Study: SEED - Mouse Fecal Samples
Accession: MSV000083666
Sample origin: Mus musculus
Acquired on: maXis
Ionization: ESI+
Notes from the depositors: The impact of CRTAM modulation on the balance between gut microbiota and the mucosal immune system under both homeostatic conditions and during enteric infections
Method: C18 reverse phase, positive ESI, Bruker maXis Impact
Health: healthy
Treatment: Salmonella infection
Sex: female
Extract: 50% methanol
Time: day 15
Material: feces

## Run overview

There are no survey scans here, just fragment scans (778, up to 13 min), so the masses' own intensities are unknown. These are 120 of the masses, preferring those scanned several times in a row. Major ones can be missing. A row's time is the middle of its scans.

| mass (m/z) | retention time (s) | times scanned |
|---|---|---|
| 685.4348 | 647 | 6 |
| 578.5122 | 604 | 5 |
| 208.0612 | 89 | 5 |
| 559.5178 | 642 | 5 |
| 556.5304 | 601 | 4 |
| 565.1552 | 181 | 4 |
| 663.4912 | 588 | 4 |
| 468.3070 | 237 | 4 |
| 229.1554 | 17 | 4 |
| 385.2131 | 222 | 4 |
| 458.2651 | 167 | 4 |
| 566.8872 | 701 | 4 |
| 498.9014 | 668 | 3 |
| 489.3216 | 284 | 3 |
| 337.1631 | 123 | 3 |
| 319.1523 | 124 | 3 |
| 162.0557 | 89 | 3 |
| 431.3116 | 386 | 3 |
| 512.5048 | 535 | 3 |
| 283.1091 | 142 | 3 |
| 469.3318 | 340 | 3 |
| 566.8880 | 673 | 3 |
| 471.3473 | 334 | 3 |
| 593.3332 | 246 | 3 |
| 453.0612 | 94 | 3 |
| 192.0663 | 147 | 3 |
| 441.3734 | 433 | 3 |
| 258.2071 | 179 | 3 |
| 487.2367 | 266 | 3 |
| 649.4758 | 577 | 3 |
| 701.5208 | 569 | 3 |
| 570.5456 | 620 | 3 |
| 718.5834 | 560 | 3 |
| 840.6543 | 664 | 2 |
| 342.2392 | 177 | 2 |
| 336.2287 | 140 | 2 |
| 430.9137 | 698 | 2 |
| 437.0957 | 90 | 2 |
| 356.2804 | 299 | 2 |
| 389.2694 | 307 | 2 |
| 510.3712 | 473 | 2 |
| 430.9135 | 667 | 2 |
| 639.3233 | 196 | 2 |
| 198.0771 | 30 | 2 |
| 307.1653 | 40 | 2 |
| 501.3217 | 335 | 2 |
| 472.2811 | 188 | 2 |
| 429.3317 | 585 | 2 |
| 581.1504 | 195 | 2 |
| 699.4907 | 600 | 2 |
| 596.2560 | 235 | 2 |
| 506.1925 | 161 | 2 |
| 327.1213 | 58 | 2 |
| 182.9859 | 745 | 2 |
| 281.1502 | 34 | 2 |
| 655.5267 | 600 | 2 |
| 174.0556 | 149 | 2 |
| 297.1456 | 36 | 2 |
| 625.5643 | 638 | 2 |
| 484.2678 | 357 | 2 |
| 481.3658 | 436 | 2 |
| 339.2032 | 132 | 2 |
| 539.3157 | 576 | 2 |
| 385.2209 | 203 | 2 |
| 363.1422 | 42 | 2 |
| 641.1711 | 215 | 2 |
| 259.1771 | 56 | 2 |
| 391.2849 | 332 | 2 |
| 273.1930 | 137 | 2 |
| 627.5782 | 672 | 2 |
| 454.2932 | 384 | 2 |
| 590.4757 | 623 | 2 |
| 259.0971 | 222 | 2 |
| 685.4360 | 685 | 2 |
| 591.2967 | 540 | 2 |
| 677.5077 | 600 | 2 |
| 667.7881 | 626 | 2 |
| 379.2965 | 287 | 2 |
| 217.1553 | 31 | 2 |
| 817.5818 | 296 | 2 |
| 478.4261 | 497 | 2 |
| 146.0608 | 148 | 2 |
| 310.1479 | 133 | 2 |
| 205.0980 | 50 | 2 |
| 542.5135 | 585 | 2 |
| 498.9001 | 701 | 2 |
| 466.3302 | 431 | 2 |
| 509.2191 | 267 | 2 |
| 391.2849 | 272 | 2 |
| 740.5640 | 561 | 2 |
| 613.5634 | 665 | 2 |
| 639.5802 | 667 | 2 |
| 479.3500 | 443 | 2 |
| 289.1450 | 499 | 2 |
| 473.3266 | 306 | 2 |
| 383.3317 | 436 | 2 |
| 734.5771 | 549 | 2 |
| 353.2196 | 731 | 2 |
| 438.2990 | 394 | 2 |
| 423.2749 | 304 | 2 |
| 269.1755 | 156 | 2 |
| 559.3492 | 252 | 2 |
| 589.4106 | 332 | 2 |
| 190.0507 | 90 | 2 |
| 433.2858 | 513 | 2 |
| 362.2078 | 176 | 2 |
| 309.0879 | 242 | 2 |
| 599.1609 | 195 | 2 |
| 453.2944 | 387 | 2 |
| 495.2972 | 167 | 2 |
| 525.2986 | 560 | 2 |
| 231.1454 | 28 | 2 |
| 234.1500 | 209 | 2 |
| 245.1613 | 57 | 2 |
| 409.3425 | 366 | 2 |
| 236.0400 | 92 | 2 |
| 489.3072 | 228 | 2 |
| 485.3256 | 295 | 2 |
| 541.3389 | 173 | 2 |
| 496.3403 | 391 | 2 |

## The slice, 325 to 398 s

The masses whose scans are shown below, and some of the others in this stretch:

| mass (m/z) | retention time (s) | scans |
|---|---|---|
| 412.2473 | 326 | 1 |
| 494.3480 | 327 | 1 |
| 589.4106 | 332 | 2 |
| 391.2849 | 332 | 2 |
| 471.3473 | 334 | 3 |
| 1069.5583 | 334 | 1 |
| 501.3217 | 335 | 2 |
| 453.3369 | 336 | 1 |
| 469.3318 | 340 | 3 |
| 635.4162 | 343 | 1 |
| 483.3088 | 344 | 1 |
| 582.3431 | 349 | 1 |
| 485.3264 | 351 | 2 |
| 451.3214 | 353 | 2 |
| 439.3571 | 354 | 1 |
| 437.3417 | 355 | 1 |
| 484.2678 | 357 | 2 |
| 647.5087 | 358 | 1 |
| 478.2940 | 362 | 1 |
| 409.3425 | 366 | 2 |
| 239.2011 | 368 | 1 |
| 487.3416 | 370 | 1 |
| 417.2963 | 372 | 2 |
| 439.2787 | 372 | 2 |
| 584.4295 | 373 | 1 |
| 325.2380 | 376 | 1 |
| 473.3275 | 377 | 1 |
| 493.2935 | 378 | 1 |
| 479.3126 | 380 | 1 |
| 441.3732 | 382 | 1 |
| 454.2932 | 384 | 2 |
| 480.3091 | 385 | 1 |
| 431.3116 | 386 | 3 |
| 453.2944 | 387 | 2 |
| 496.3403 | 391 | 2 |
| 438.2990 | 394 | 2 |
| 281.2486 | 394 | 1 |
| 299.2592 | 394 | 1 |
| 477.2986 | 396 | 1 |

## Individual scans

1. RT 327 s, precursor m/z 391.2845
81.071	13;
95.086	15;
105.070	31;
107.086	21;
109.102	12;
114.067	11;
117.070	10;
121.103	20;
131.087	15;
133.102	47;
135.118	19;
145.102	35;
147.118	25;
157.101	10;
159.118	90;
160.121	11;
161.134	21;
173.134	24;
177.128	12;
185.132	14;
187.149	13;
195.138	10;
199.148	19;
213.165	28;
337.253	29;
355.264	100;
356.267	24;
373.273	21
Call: Ion C24H39O4+, likely [M+H]+ of C24H38O4; structure open. (p = 0.80). Likely class: Steroids and steroid derivatives.
Annotated peaks: 355.264 C24H35O2+ (2 H2O lost) | 337.253 C24H33O+ (3 H2O lost) | 213.165 C16H21+ (C8H18O4 lost) | 199.148 C15H19+ (C9H20O4 lost) | 195.138 C12H19O2+ (C12H20O2 lost) | 187.149 C14H19+ | 185.132 C14H17+ | 177.128 C12H17O+ | 173.134 C13H17+ | 161.134 C12H17+ | 159.118 C12H15+ | 157.101 C12H13+ | 147.118 C11H15+ | 145.102 C11H13+ | 135.118 C10H15+ | 133.102 C10H13+ | 131.087 C10H11+ | 121.103 C9H13+ | 117.070 C9H9+ | 109.102 C8H13+ | 107.086 C8H11+ | 105.070 C8H9+ | 95.086 C7H11+ | 81.071 C6H9+
Possible structures (probability): 16% CC(CCC(=O)O)C1CCC2C3CC(=O)C4CC(O)CCC4(C)C3CCC12C as [M+H]+ | 6% 3beta,7beta-Dihydroxychol-5-en-24-oic Acid, CC(CCC(=O)O)C1CCC2C3C(O)C=C4CC(O)CCC4(C)C3CCC12C as [M+H]+ | 4% Muricholic acid, CC(CCC(=O)O)C1CCC2C3C(O)C(O)C4CC(O)CCC4(C)C3CCC12C as [M+H-H2O]+ | 4% 12alpha-hydroxy-3-oxo-5beta-cholan-24-oate, CC(CCC(=O)O)C1CCC2C3CCC4CC(=O)CCC4(C)C3CC(O)C12C as [M+H]+ | 70% not listed

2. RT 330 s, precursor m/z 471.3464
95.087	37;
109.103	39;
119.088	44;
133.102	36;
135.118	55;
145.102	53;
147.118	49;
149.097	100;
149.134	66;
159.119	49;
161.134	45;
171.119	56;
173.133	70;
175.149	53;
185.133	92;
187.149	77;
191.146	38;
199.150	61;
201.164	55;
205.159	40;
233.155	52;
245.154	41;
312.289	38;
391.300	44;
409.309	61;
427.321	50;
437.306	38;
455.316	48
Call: Ion formula C30H47O4+; adduct and structure open. (p = 0.92).
Annotated peaks: 455.316 C29H43O4+ (CH4 lost) | 437.306 C29H41O3+ | 427.321 C28H43O3+ (C2H4O lost) | 409.309 C28H41O2+ (C2H6O2 lost) | 391.300 C28H39O+ | 245.154 C16H21O2+ | 233.155 C15H21O2+ | 205.159 C14H21O+ | 201.164 C15H21+ | 199.150 C15H19+ | 191.146 C13H19O+ | 187.149 C14H19+ | 185.133 C14H17+ | 175.149 C13H19+ | 173.133 C13H17+ | 171.119 C13H15+ | 161.134 C12H17+ | 159.119 C12H15+ | 149.134 C11H17+ | 149.097 C10H13O+ | 147.118 C11H15+ | 145.102 C11H13+ | 135.118 C10H15+ | 133.102 C10H13+ | 109.103 C8H13+ | 95.087 C7H11+

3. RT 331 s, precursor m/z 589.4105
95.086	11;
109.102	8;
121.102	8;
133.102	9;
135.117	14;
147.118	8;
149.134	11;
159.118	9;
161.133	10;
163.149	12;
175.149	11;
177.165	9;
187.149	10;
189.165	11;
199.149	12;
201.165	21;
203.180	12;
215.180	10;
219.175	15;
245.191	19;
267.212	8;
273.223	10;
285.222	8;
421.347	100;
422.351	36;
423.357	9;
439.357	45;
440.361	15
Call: Ion C35H57O7+, likely [M+H]+ of C35H56O7; structure open. (p = 0.78).
Annotated peaks: 439.357 C30H47O2+ (C5H10O5 lost) | 421.347 C30H45O+ (C5H12O6 lost) | 285.222 C20H29O+ | 273.223 C19H29O+ | 267.212 C20H27+ | 245.191 C17H25O+ | 219.175 C15H23O+ | 215.180 C16H23+ | 203.180 C15H23+ | 201.165 C15H21+ | 199.149 C15H19+ | 189.165 C14H21+ | 187.149 C14H19+ | 177.165 C13H21+ | 175.149 C13H19+ | 163.149 C12H19+ | 161.133 C12H17+ | 159.118 C12H15+ | 149.134 C11H17+ | 147.118 C11H15+ | 135.117 C10H15+ | 133.102 C10H13+ | 121.102 C9H13+ | 109.102 C8H13+ | 95.086 C7H11+

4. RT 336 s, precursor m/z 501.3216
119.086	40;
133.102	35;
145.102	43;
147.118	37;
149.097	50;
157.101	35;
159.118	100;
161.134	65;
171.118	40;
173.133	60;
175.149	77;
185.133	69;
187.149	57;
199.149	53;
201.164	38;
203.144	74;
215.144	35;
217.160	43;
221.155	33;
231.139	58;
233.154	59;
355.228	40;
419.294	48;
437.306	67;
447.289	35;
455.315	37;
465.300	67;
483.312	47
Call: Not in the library, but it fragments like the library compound (CC1CCC2(C(=O)O)CCC3(C)C(=CCC4C5(C)C(O)C(O)C(O)C(C)(C)C5CCC43C)C2C1(C)O) offset by -4.0313 = -H4. Formula C30H44O6, [M+H]+. The formula is firmer than the structure.
Annotated peaks: 483.312 C30H43O5+ (H2O lost) | 465.300 C30H41O4+ (2 H2O lost) | 447.289 C30H39O3+ (3 H2O lost) | 437.306 C29H41O3+ (CH2O2 + H2O lost) | 419.294 C29H39O2+ | 217.160 C15H21O+ | 215.144 C15H19O+ | 203.144 C14H19O+ | 201.164 C15H21+ | 199.149 C15H19+ | 187.149 C14H19+ | 185.133 C14H17+ | 175.149 C13H19+ | 173.133 C13H17+ | 171.118 C13H15+ | 161.134 C12H17+ | 159.118 C12H15+ | 157.101 C12H13+ | 147.118 C11H15+ | 145.102 C11H13+ | 133.102 C10H13+ | 119.086 C9H11+

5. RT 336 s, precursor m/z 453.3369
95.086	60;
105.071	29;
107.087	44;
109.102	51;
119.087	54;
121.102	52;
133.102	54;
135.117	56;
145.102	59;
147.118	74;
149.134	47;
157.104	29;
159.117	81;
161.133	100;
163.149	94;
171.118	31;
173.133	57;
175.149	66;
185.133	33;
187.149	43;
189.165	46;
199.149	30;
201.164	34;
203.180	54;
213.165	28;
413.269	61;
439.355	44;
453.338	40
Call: Ion formula C30H45O3+; adduct and structure open. (p = 1.00).
Annotated peaks: 453.338 C30H45O3+ (precursor) | 213.165 C16H21+ | 203.180 C15H23+ | 201.164 C15H21+ | 199.149 C15H19+ | 189.165 C14H21+ | 187.149 C14H19+ | 185.133 C14H17+ | 175.149 C13H19+ | 173.133 C13H17+ | 171.118 C13H15+ | 163.149 C12H19+ | 161.133 C12H17+ | 159.117 C12H15+ | 149.134 C11H17+ | 147.118 C11H15+ | 145.102 C11H13+ | 135.117 C10H15+ | 133.102 C10H13+ | 121.102 C9H13+ | 119.087 C9H11+ | 109.102 C8H13+ | 107.087 C8H11+ | 105.071 C8H9+ | 95.086 C7H11+

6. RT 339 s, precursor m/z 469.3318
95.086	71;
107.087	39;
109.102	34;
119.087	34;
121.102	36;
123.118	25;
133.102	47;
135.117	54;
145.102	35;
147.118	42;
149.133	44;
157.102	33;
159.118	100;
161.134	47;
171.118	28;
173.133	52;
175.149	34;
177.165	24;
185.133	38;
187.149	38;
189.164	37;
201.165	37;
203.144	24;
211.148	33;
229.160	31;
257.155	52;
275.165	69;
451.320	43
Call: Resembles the [M+H-H2O]+ spectrum of Maslinic acid (CC1(C)CCC2(C(=O)O)CCC3(C)C(=CCC4C5(C)CC(O)C(O)C(C)(C)C5CCC43C)C2C1, m/z 455.3520); the precursor differs by +O -H2. That gives C30H45O4+. The scaffold is a hypothesis.
Annotated peaks: 451.320 C30H43O3+ (H2O lost) | 275.165 C17H23O3+ (C13H22O lost) | 229.160 C16H21O+ | 203.144 C14H19O+ | 201.165 C15H21+ | 189.164 C14H21+ | 187.149 C14H19+ | 185.133 C14H17+ | 175.149 C13H19+ | 173.133 C13H17+ | 171.118 C13H15+ | 161.134 C12H17+ | 159.118 C12H15+ | 157.102 C12H13+ | 149.133 C11H17+ | 147.118 C11H15+ | 145.102 C11H13+ | 135.117 C10H15+ | 133.102 C10H13+ | 123.118 C9H15+ | 121.102 C9H13+ | 119.087 C9H11+ | 109.102 C8H13+ | 107.087 C8H11+ | 95.086 C7H11+

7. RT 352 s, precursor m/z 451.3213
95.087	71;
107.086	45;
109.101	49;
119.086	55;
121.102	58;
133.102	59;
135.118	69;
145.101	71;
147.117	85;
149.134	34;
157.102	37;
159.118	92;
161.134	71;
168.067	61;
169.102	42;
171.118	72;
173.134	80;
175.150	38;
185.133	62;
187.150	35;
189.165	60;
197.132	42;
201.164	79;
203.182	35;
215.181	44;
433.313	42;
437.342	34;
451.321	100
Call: Ion formula C30H43O3+; adduct and structure open. (p = 1.00).
Annotated peaks: 451.321 C30H43O3+ (precursor) | 433.313 C30H41O2+ (H2O lost) | 215.181 C16H23+ | 203.182 C15H23+ | 201.164 C15H21+ | 189.165 C14H21+ | 187.150 C14H19+ | 185.133 C14H17+ | 175.150 C13H19+ | 173.134 C13H17+ | 171.118 C13H15+ | 169.102 C13H13+ | 161.134 C12H17+ | 159.118 C12H15+ | 157.102 C12H13+ | 149.134 C11H17+ | 147.117 C11H15+ | 145.101 C11H13+ | 135.118 C10H15+ | 133.102 C10H13+ | 121.102 C9H13+ | 119.086 C9H11+ | 109.101 C8H13+ | 107.086 C8H11+ | 95.087 C7H11+

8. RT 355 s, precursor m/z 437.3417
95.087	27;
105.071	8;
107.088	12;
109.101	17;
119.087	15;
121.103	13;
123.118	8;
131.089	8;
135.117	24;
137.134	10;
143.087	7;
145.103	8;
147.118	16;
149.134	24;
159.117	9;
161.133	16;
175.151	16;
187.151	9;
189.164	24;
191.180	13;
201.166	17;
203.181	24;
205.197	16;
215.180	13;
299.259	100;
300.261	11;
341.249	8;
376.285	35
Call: Ion formula probably C30H45O2+. (p = 0.85).
Annotated peaks: 341.249 C23H33O2+ (C7H12 lost) | 215.180 C16H23+ | 205.197 C15H25+ | 203.181 C15H23+ | 201.166 C15H21+ | 191.180 C14H23+ | 189.164 C14H21+ | 161.133 C12H17+ | 159.117 C12H15+ | 149.134 C11H17+ | 147.118 C11H15+ | 145.103 C11H13+ | 143.087 C11H11+ | 137.134 C10H17+ | 135.117 C10H15+ | 123.118 C9H15+ | 121.103 C9H13+ | 119.087 C9H11+ | 109.101 C8H13+ | 107.088 C8H11+ | 105.071 C8H9+ | 95.087 C7H11+

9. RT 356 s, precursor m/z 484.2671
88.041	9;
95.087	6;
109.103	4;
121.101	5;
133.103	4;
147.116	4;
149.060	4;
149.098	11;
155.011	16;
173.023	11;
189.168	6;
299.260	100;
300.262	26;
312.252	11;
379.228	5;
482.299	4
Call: Ion formula C21H43NO9P+; adduct and structure open. (p = 1.00).
Annotated peaks: 379.228 C18H36O6P+ (C3H7NO3 lost) | 299.260 C18H35O3+ (C3H8NO6P lost) | 155.011 C3H8O5P+ | 149.098 C10H13O+ | 149.060 C9H9O2+ | 147.116 C11H15+ | 133.103 C10H13+ | 121.101 C9H13+ | 109.103 C8H13+ | 95.087 C7H11+ | 88.041 C3H6NO2+

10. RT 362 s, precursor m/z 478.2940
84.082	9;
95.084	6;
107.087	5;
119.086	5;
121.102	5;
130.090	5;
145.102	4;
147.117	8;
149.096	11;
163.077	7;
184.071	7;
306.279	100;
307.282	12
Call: [M+H]+ of C23H44NO7P; a weak lead is GP-NAE 18:2, CCCCCC=CCC=CCCCCCCCC(=O)NCCOP(=O)(O)OCC(O)CO or something close to it. (p = 0.52). Likely class: Glycerophospholipids.
Annotated peaks: 306.279 C20H36NO+ (C3H9O6P lost) | 163.077 C10H11O2+ | 149.096 C10H13O+ | 147.117 C11H15+ | 145.102 C11H13+ | 121.102 C9H13+ | 119.086 C9H11+ | 107.087 C8H11+ | 84.082 C5H10N+

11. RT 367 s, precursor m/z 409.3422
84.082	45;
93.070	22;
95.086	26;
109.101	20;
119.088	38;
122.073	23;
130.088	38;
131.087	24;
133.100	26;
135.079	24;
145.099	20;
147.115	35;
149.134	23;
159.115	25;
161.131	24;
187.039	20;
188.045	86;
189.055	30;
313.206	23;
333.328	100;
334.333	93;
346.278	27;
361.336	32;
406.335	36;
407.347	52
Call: Ion C24H45N2O3+, likely [M+H]+ of C24H44N2O3; structure open. A better scan would help confirm this. (p = 0.92).
Annotated peaks: 346.278 C22H36NO2+ | 333.328 C22H41N2+ (C2H4O3 lost) | 161.131 C7H17N2O2+ | 159.115 C7H15N2O2+ | 149.134 C11H17+ | 145.099 C6H13N2O2+ | 131.087 C10H11+ | 130.088 C6H12NO2+ | 109.101 C8H13+ | 95.086 C7H11+ | 93.070 C7H9+ | 84.082 C5H10N+

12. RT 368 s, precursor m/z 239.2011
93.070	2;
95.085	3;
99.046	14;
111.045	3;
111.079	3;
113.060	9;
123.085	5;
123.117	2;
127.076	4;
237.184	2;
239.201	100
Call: Ion C15H27O2+, likely [M+H]+ of C15H26O2; structure open. (p = 0.94).
Annotated peaks: 239.201 C15H27O2+ (precursor) | 127.076 C7H11O2+ (C8H16 lost) | 123.117 C9H15+ (C6H12O2 lost) | 113.060 C6H9O2+ (C9H18 lost) | 111.045 C6H7O2+ (C9H20 lost) | 99.046 C5H7O2+ (C10H20 lost) | 93.070 C7H9+ (C8H18O2 lost)
Possible structures for C15H26O2 [M+H]+ (probability): 24% 2-decylcyclopentane-1,3-dione, CCCCCCCCCCC1C(=O)CCC1=O | 11% 5-undecyl-3H-furan-2-one, CCCCCCCCCCCC1=CCC(=O)O1 | 8% 4-undecyl-2H-furan-5-one, CCCCCCCCCCCC1=CCOC1=O | 7% 2-decyl-5-methylfuran-3-one, CCCCCCCCCCC1OC(C)=CC1=O | 50% not listed

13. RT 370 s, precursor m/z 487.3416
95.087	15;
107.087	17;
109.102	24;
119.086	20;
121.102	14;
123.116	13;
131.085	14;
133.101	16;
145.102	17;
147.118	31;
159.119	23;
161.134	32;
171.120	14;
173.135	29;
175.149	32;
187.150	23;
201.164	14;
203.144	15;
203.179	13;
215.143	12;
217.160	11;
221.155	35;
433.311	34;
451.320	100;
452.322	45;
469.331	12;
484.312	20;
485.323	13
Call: Ion formula C30H47O5+; adduct and structure open. (p = 0.99).
Annotated peaks: 469.331 C30H45O4+ (H2O lost) | 451.320 C30H43O3+ (2 H2O lost) | 433.311 C30H41O2+ (3 H2O lost) | 221.155 C14H21O2+ | 217.160 C15H21O+ | 215.143 C15H19O+ | 203.179 C15H23+ | 203.144 C14H19O+ | 201.164 C15H21+ | 187.150 C14H19+ | 175.149 C13H19+ | 173.135 C13H17+ | 161.134 C12H17+ | 159.119 C12H15+ | 147.118 C11H15+ | 145.102 C11H13+ | 133.101 C10H13+ | 123.116 C9H15+ | 121.102 C9H13+ | 119.086 C9H11+ | 109.102 C8H13+ | 107.087 C8H11+ | 95.087 C7H11+

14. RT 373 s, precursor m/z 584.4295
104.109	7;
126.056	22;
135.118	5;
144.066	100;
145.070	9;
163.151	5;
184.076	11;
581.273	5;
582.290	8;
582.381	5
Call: By mass alone: 144.066 C6H10NO3+, 135.118 C10H15+, 104.109 C5H14NO+.

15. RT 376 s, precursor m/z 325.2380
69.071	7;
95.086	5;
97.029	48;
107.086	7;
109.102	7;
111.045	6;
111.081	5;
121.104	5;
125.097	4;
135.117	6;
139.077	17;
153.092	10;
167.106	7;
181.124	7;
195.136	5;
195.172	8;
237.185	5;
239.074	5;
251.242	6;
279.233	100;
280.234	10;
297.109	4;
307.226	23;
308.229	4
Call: Ion C19H33O4+, likely [M+H]+ of C19H32O4; structure open. (p = 0.87).
Annotated peaks: 307.226 C19H31O3+ (H2O lost) | 279.233 C18H31O2+ (CH2O2 lost) | 237.185 C15H25O2+ (C4H8O2 lost) | 181.124 C11H17O2+ (C8H16O2 lost) | 153.092 C9H13O2+ (C10H20O2 lost) | 139.077 C8H11O2+ (C11H22O2 lost) | 135.117 C10H15+ (C9H18O4 lost) | 125.097 C8H13O+ | 111.081 C7H11O+ | 111.045 C6H7O2+ | 109.102 C8H13+ | 107.086 C8H11+ | 97.029 C5H5O2+ | 95.086 C7H11+ | 69.071 C5H9+

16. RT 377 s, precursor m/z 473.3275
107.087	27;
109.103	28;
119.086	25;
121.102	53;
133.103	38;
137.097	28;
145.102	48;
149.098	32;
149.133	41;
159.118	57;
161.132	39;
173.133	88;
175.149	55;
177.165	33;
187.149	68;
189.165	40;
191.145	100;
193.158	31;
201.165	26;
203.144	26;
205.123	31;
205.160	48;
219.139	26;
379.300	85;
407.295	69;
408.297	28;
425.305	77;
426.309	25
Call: Ion formula probably C29H45O5+. (p = 0.87).
Annotated peaks: 425.305 C28H41O3+ (CH4O2 lost) | 407.295 C28H39O2+ | 379.300 C27H39O+ (C2H6O4 lost) | 219.139 C14H19O2+ | 205.160 C14H21O+ | 205.123 C13H17O2+ | 203.144 C14H19O+ | 201.165 C15H21+ | 191.145 C13H19O+ | 189.165 C14H21+ | 187.149 C14H19+ | 177.165 C13H21+ | 175.149 C13H19+ | 173.133 C13H17+ | 159.118 C12H15+ | 149.133 C11H17+ | 149.098 C10H13O+ | 145.102 C11H13+ | 137.097 C9H13O+ | 133.103 C10H13+ | 121.102 C9H13+ | 119.086 C9H11+ | 109.103 C8H13+ | 107.087 C8H11+

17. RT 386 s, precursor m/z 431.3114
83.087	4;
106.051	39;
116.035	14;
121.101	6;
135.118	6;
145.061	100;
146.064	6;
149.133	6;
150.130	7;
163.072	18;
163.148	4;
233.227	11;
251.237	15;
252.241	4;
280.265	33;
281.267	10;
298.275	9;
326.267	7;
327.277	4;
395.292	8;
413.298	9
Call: [M+H]+ of C22H42N2O6; a weak lead is N-3-hydroxy-13-methyl-hexadecanoyl glycyl-serine, CC(C)CCCCCCCCCCCC(O)CC(=O)NCC(=O)NC(CO)C(=O)O or something close to it. (p = 0.64). Likely class: Carboxylic acids and derivatives.
Annotated peaks: 395.292 C22H39N2O4+ (2 H2O lost) | 298.275 C18H36NO2+ (C4H7NO4 lost) | 280.265 C18H34NO+ (C4H9NO5 lost) | 251.237 C17H31O+ (C5H12N2O5 lost) | 233.227 C17H29+ (C5H14N2O6 lost) | 163.148 C12H19+ | 163.072 C5H11N2O4+ | 149.133 C11H17+ | 145.061 C5H9N2O3+ | 135.118 C10H15+ | 121.101 C9H13+ | 116.035 C4H6NO3+ | 106.051 C3H8NO3+ | 83.087 C6H11+

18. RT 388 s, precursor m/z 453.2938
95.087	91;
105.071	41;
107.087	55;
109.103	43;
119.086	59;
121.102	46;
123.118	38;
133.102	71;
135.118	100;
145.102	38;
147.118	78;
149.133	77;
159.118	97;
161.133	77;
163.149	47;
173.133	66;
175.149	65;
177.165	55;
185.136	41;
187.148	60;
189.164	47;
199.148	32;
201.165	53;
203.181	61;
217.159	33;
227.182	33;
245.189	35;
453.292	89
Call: Comes out with scan 17, and the two masses fit one molecule, C22H42N2O6, as [M+H]+ there and [M+Na]+ here. From this scan alone: By mass alone: 161.133 C12H17+, 159.118 C12H15+, 147.118 C11H15+, 145.102 C11H13+, 135.118 C10H15+, 133.102 C10H13+, 123.118 C9H15+, 121.102 C9H13+, 119.086 C9H11+, 109.103 C8H13+, 107.087 C8H11+, 105.071 C8H9+, 95.087 C7H11+.

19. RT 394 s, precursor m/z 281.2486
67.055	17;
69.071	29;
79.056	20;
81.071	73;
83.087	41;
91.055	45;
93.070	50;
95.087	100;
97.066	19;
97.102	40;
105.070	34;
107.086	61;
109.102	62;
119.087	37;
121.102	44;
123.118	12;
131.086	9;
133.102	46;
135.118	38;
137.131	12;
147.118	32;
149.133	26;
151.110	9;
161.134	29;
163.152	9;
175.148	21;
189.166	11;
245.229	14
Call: Tentatively the lipid FA 18:1;O (C18H34O3, [M+H-H2O]+). (p = 0.56).
Annotated peaks: 245.229 C18H29+ (2 H2O lost) | 149.133 C11H17+ (C7H16O2 lost) | 147.118 C11H15+ | 135.118 C10H15+ (C8H18O2 lost) | 133.102 C10H13+ | 131.086 C10H11+ | 123.118 C9H15+ (C9H18O2 lost) | 121.102 C9H13+ (C9H20O2 lost) | 119.087 C9H11+ | 109.102 C8H13+ (C10H20O2 lost) | 107.086 C8H11+ (C10H22O2 lost) | 105.070 C8H9+ | 97.102 C7H13+ (C11H20O2 lost) | 97.066 C6H9O+ (C12H24O lost) | 95.087 C7H11+ (C11H22O2 lost) | 93.070 C7H9+ (C11H24O2 lost) | 91.055 C7H7+ | 83.087 C6H11+ (C12H22O2 lost) | 81.071 C6H9+ | 79.056 C6H7+ | 69.071 C5H9+ | 67.055 C5H7+

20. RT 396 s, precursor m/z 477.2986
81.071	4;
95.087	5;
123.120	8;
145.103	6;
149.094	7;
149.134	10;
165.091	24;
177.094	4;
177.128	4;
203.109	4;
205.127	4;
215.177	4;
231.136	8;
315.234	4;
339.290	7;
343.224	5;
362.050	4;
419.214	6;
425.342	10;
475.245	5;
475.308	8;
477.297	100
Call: By mass alone: 149.134 C11H17+, 145.103 C11H13+, 95.087 C7H11+, 81.071 C6H9+.

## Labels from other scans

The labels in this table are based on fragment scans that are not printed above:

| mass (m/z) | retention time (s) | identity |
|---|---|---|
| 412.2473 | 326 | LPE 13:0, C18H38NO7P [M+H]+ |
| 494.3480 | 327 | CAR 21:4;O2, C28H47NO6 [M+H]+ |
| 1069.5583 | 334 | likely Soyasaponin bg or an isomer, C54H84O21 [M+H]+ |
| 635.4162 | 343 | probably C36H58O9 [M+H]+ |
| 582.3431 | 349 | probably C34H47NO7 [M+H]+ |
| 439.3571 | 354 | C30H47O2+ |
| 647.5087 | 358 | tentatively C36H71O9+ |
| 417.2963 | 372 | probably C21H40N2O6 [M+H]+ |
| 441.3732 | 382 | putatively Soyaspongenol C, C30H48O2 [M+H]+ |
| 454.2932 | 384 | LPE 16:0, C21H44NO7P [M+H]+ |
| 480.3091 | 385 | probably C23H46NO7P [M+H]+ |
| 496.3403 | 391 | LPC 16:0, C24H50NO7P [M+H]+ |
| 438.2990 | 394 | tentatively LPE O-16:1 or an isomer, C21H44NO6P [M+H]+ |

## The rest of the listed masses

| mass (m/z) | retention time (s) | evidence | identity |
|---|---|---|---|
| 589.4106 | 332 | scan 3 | probably C35H56O7 [M+H]+ |
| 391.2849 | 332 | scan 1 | probably C24H38O4 [M+H]+ |
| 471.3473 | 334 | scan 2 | C30H47O4+ |
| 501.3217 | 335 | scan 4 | probably C30H44O6 [M+H]+ |
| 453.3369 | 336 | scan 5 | C30H45O3+ |
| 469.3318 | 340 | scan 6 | C30H45O4+ |
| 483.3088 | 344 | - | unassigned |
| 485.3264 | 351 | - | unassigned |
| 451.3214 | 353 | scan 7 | C30H43O3+ |
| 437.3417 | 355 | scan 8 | tentatively C30H45O2+ |
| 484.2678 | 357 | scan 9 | C21H43NO9P+ |
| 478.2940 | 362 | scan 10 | tentatively GP-NAE 18:2 or an isomer, C23H44NO7P [M+H]+ |
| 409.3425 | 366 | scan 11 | probably C24H44N2O3 [M+H]+ |
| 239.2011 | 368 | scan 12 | probably C15H26O2 [M+H]+ |
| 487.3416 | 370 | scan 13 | C30H47O5+ |
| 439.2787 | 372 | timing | probably [M+Na]+ of the molecule that gives 417.2963 (C21H40N2O6) |
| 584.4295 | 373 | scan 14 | unassigned |
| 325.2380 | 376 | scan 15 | probably C19H32O4 [M+H]+ |
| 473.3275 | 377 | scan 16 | tentatively C29H45O5+ |
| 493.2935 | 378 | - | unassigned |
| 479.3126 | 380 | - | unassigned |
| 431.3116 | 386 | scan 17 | tentatively N-3-hydroxy-13-methyl-hexadecanoyl glycyl-serine or an isomer, C22H42N2O6 [M+H]+ |
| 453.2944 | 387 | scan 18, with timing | probably [M+Na]+ of the molecule that gives 431.3116 (C22H42N2O6) |
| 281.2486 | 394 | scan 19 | tentatively FA 18:1;O, C18H34O3 [M+H-H2O]+ |
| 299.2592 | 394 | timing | probably [M+H]+ of the molecule that gives 281.2486 (tentatively FA 18:1;O) |
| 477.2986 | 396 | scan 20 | unassigned |

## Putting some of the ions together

- At 372 s, 2 masses probably come from one molecule, C21H40N2O6: 417.2963 [M+H]+ and 439.2787 [M+Na]+.
- At 386 s, 2 masses probably come from one molecule, tentatively N-3-hydroxy-13-methyl-hexadecanoyl glycyl-serine or an isomer (C22H42N2O6): 431.3116 [M+H]+ and 453.2944 [M+Na]+.
- At 394 s, 2 masses probably come from one molecule, tentatively FA 18:1;O (C18H34O3): 281.2486 [M+H-H2O]+ and 299.2592 [M+H]+.